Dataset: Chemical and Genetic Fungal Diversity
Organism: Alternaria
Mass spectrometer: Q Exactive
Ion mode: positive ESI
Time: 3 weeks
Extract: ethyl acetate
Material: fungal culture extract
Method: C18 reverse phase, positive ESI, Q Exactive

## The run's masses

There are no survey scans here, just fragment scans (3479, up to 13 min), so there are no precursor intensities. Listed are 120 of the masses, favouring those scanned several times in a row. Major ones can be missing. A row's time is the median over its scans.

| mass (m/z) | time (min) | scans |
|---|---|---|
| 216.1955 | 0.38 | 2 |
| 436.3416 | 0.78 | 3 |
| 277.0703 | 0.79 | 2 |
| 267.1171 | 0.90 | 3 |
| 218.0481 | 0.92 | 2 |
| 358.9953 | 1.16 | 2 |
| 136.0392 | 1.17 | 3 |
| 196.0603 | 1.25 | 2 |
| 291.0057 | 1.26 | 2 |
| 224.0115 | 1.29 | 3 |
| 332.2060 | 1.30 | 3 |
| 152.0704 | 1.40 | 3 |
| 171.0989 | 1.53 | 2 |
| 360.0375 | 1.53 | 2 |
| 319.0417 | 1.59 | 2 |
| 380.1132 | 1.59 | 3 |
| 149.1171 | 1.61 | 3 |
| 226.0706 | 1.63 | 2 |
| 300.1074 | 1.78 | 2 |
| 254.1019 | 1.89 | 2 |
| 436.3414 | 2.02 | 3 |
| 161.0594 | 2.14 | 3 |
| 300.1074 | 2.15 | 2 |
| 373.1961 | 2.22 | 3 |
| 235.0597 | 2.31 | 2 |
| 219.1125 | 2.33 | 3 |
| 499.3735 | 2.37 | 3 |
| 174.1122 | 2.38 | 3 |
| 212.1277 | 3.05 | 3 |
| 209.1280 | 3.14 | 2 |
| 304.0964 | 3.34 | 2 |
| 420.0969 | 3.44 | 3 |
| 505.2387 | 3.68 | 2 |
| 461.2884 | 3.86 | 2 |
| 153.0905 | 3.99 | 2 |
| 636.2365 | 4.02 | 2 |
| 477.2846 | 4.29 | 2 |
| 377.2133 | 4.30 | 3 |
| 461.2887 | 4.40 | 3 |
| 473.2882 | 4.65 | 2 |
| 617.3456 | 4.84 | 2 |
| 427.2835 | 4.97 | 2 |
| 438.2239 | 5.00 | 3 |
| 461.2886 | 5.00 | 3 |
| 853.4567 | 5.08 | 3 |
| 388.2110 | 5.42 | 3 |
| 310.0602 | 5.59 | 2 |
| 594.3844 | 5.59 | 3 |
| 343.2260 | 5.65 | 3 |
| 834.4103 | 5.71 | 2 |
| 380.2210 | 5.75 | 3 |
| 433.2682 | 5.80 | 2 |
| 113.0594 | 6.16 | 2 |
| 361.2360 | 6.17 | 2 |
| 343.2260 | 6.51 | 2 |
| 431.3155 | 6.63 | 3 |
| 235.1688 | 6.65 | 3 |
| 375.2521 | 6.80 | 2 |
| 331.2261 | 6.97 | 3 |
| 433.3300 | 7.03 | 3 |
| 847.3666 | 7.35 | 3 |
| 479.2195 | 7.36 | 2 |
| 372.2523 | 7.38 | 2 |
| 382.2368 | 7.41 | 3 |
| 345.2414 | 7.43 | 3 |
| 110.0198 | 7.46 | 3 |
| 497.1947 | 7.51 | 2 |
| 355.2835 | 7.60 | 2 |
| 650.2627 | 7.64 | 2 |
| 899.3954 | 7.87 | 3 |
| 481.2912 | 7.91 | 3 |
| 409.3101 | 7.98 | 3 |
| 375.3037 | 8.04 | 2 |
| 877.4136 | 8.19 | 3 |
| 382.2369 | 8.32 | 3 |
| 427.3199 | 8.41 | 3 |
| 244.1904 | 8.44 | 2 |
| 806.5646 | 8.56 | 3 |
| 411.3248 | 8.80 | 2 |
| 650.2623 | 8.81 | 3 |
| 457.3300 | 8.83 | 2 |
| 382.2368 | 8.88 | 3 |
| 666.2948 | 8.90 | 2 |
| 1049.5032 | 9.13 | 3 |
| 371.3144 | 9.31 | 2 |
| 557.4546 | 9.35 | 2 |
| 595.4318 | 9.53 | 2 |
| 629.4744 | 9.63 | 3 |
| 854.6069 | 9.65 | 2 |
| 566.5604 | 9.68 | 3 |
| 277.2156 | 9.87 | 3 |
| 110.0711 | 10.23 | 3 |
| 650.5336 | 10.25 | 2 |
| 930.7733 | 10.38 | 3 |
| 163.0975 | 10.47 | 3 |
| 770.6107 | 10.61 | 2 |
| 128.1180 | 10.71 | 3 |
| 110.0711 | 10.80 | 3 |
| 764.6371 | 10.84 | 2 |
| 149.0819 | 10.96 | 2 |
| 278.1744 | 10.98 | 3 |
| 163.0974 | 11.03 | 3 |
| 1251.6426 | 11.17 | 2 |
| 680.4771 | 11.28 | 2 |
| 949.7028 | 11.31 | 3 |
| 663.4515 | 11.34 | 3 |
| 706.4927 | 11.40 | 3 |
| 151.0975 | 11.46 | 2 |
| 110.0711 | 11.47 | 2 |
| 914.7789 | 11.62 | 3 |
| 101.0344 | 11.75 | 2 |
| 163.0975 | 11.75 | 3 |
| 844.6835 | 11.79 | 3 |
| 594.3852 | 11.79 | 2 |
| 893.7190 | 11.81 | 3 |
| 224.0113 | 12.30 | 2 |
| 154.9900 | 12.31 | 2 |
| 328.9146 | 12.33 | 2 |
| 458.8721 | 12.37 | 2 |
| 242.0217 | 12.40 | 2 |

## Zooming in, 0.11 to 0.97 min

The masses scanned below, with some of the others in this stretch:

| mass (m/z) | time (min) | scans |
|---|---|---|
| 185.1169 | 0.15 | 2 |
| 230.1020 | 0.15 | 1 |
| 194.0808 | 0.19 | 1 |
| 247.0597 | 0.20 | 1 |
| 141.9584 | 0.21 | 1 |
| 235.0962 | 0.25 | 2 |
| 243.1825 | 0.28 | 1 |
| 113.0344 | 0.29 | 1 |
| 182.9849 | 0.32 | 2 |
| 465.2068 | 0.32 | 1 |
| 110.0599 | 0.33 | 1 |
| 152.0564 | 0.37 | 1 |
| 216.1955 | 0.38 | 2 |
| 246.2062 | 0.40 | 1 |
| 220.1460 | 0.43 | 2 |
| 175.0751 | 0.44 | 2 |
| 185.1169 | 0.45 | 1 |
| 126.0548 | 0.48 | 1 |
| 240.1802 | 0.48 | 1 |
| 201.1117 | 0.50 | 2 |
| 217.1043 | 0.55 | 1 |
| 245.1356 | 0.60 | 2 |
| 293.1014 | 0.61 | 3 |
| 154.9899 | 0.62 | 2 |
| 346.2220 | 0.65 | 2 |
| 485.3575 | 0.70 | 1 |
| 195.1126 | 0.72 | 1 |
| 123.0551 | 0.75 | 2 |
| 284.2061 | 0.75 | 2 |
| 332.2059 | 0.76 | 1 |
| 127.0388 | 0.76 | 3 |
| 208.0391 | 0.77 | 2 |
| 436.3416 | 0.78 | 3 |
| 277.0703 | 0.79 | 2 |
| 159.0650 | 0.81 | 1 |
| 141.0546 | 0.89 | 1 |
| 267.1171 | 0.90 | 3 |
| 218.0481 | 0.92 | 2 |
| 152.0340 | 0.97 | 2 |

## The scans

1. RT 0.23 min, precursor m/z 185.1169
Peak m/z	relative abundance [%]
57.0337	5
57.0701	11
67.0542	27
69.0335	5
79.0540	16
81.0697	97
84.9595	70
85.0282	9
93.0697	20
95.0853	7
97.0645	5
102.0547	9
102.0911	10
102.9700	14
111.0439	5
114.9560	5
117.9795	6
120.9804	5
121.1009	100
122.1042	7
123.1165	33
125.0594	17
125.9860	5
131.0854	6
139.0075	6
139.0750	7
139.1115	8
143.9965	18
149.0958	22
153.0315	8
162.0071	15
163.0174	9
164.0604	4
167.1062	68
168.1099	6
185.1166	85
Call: Assigned ions: 167.1062 C10H15O2+, 123.1165 C9H15+, 121.1009 C9H13+, 81.0697 C6H9+. Likely formula C10H16O3 ([M+H]+, ion C10H17O3+).

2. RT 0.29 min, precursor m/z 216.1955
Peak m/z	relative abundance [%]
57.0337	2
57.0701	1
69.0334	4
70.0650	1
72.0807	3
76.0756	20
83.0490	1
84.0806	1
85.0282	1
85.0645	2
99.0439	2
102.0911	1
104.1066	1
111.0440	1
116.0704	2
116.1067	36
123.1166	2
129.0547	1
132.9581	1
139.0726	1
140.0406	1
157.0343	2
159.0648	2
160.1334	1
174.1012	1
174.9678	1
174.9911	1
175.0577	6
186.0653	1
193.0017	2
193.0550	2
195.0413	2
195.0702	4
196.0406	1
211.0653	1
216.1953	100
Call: Peaks explained: 116.1067 C6H14NO+, 76.0756 C3H10NO+. Likely formula C12H25NO2 ([M+H]+, ion C12H26NO2+).

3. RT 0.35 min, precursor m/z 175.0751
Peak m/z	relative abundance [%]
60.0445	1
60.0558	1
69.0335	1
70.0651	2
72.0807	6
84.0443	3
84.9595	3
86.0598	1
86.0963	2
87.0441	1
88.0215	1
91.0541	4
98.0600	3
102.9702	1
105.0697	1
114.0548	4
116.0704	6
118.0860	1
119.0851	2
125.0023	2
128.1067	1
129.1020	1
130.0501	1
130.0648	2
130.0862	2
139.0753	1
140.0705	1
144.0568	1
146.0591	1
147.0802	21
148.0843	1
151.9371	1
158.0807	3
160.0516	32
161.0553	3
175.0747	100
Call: The ion is C11H11O2+.

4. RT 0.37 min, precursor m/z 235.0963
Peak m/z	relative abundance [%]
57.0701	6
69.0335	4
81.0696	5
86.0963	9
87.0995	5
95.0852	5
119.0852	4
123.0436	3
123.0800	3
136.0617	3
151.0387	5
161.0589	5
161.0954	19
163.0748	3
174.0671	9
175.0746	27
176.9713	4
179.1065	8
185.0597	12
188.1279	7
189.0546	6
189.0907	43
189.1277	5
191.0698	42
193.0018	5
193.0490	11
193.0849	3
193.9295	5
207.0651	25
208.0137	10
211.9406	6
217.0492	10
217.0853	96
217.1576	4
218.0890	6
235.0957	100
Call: Fragments: 217.0853 C13H13O3+, 207.0651 C11H11O4+, 191.0698 C11H11O3+, 189.0907 C12H13O2+, 175.0746 C11H11O2+, 161.0954 C11H13O+. Likely formula C13H14O4 ([M+H]+, ion C13H15O4+).

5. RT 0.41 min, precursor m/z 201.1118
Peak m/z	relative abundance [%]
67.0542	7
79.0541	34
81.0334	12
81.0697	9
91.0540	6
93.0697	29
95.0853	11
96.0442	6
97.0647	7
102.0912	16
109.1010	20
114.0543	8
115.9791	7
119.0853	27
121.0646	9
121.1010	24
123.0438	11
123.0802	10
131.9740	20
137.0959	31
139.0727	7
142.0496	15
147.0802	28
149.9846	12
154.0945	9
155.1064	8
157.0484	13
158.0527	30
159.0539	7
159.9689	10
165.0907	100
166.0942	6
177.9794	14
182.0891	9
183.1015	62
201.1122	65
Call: The ion is C10H17O4+.

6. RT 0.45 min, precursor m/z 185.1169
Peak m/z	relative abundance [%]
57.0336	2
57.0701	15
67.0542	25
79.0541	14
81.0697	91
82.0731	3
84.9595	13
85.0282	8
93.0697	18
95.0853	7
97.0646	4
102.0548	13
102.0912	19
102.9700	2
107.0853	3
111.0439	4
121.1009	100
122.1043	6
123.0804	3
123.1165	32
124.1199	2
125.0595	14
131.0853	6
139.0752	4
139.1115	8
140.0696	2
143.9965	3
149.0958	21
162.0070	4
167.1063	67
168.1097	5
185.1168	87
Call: Likely formula C10H16O3 ([M+H]+, ion C10H17O3+).

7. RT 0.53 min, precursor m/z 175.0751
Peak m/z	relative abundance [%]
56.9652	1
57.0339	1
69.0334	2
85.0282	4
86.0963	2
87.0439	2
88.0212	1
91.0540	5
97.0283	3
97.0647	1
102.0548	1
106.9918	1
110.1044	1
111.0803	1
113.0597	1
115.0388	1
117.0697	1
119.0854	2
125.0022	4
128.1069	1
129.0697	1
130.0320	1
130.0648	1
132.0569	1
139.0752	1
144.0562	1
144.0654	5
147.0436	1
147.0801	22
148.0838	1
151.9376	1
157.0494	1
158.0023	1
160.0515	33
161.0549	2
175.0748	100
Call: Assigned ions: 147.0801 C10H11O+, 91.0540 C7H7+, 85.0282 C4H5O2+. The ion is C11H11O2+.
Possible structures for C11H12O3 [M+H-H2O]+ (probability):
  methyl 4-methoxycinnamate, COC(=O)C=Cc1ccc(OC)cc1: 0.06
  Dehydrozingerone, COc1cc(C=CC(C)=O)ccc1O: 0.04
  not listed: 0.90

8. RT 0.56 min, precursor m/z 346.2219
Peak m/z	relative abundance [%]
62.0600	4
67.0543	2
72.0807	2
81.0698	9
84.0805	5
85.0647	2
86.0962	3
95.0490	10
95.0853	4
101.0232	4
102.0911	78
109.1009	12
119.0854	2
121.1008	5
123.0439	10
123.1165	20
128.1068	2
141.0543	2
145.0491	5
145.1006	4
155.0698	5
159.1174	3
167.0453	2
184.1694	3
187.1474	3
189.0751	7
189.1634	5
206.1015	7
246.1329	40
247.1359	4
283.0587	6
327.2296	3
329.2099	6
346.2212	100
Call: Fragment formulas: 246.1329 C11H20NO5+, 123.1165 C9H15+, 102.0911 C5H12NO+. Likely formula C17H31NO6 ([M+H]+, ion C17H32NO6+).
Possible structures for C17H31NO6 [M+H]+ (probability):
  CC1(C)CC(O)CC(C)(C)N1CCOC(=O)CCC(=O)OCCO (in silico): 0.16
  COC(=O)CC(OCCN1C(C)(C)CC(O)CC1(C)C)C(=O)OC: 0.03
  not listed: 0.81

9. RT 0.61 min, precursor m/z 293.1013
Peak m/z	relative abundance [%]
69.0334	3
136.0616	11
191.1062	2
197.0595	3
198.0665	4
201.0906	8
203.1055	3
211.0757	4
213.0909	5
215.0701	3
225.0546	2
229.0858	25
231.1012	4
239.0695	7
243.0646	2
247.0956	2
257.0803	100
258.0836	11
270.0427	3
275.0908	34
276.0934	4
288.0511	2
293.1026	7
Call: Putatively Altenuene (C15H16O6, [M+H]+): COc1cc(O)c2c(c1)C1=CC(O)C(O)CC1(C)OC2=O

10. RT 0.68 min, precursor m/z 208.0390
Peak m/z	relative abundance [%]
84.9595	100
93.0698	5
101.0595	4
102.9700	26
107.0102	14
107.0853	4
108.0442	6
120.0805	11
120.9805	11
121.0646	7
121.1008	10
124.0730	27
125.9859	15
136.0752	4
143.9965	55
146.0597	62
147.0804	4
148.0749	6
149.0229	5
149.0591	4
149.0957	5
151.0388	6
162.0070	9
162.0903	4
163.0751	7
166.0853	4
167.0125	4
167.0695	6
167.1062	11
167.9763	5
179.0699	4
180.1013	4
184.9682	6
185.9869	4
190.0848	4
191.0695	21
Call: Probably not a sample metabolite as such: calcium adduct ion, CaC7H10N3O2+.

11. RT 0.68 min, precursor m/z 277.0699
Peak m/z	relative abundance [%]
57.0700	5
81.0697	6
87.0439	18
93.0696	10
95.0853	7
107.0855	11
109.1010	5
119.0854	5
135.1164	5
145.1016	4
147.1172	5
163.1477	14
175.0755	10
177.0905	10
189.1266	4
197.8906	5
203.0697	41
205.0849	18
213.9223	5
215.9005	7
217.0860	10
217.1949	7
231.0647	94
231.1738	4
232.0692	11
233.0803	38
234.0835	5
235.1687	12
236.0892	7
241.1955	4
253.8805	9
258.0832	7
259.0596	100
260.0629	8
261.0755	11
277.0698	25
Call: Fragments: 259.0596 C14H11O5+, 231.0647 C13H11O4+, 203.0697 C12H11O3+. Likely formula C14H12O6 ([M+H]+, ion C14H13O6+).

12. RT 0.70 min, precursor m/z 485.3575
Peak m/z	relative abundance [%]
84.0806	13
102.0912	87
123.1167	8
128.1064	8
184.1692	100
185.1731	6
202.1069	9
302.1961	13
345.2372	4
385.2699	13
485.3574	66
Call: Peaks explained: 184.1692 C11H22NO+, 102.0912 C5H12NO+. Likely formula C26H48N2O6 ([M+H]+, ion C26H49N2O6+). Class: Piperidines.
Possible structures for C26H48N2O6 [M+H]+ (probability):
  CC1(C)CC(OC(=O)CCC(=O)OC2CC(C)(C)N(CCO)C(C)(C)C2)CC(C)(C)N1CCO: 0.49
  CCON1C(C)(C)CC(OC(=O)CCC(=O)OC2CC(C)(C)N(OCC)C(C)(C)C2)CC1(C)C: 0.05
  not listed: 0.46

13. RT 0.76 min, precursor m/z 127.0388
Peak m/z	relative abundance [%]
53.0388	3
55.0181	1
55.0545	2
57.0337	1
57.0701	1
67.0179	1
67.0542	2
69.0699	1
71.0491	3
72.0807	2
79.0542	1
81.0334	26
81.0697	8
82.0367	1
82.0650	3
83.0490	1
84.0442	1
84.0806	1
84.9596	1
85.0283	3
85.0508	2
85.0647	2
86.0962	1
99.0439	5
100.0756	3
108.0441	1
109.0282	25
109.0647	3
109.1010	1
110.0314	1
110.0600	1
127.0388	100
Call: Fragments: 109.0282 C6H5O2+, 81.0334 C5H5O+. The ion is C6H7O3+.

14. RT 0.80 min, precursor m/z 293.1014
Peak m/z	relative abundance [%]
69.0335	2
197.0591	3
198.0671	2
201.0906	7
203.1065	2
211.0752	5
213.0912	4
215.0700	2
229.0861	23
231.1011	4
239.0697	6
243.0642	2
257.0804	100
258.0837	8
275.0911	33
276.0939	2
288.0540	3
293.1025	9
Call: Fragments: 275.0911 C15H15O5+, 257.0804 C15H13O4+. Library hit: Altenuene; C15H16O6; [M+H]+; COc1cc(O)c2c(c1)C1=CC(O)C(O)CC1(C)OC2=O.

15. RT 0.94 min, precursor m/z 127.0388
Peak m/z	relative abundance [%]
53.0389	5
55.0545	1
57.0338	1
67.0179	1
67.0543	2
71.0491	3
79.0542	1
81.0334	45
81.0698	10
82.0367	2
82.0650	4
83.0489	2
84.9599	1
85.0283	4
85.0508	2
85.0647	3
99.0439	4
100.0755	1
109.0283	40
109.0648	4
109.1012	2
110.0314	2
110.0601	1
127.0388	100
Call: Peaks explained: 109.0283 C6H5O2+, 99.0439 C5H7O2+, 85.0283 C4H5O2+, 81.0334 C5H5O+, 71.0491 C4H7O+, 53.0389 C4H5+. The ion is C6H7O3+.

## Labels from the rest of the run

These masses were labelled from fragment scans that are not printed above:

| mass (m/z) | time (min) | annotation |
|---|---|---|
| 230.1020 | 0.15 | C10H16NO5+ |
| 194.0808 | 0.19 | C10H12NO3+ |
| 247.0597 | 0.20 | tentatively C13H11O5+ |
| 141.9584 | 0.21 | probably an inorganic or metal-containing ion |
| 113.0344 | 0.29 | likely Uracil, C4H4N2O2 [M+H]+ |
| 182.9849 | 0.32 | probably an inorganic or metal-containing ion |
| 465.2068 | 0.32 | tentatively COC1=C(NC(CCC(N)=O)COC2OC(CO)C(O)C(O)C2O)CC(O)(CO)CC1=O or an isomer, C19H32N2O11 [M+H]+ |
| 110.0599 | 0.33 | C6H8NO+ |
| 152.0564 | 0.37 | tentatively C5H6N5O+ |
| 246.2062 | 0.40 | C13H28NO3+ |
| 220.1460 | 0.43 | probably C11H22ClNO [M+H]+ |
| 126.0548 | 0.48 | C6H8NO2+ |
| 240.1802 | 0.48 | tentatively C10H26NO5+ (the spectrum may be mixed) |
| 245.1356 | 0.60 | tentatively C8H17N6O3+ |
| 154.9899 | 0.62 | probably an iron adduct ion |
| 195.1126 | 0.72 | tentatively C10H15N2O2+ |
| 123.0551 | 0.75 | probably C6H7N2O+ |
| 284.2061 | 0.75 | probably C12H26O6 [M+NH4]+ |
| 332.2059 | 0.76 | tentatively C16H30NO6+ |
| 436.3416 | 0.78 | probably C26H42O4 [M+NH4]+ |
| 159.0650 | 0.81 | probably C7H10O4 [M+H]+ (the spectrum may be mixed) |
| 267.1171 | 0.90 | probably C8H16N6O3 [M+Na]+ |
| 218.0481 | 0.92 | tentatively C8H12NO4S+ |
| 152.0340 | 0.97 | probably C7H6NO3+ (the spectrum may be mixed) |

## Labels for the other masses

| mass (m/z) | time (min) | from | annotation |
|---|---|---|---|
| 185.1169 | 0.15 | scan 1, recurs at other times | probably C10H16O3 [M+H]+ (perhaps background, or a peak's tail) |
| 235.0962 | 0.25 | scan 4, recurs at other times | probably C13H14O4 [M+H]+ (perhaps background, or a peak's tail) |
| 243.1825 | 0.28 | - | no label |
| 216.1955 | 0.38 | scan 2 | probably C12H25NO2 [M+H]+ |
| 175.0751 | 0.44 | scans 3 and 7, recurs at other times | C11H11O2+ (perhaps background, or a peak's tail) |
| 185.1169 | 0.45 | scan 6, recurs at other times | probably C10H16O3 [M+H]+ (perhaps background, or a peak's tail) |
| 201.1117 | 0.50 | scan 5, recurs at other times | C10H17O4+ (perhaps background, or a peak's tail) |
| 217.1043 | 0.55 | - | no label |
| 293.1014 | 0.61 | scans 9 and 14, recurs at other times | putatively Altenuene, C15H16O6 [M+H]+ (perhaps background, or a peak's tail) |
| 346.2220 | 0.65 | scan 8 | probably C17H31NO6 [M+H]+ |
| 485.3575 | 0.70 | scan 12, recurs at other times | probably C26H48N2O6 [M+H]+ (perhaps background, or a peak's tail) |
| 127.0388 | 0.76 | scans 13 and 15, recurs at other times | C6H7O3+ (perhaps background, or a peak's tail) |
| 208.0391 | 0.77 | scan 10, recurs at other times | probably a calcium adduct ion (perhaps background, or a peak's tail) |
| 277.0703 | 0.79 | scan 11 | probably C14H12O6 [M+H]+ |
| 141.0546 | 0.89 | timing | probably [M+H-H2O]+ of the molecule that gives 159.0650 (C7H10O4) |

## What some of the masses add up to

- At 0.81 min, 2 masses probably come from one molecule, C7H10O4: 159.0650 [M+H]+ and 141.0546 [M+H-H2O]+.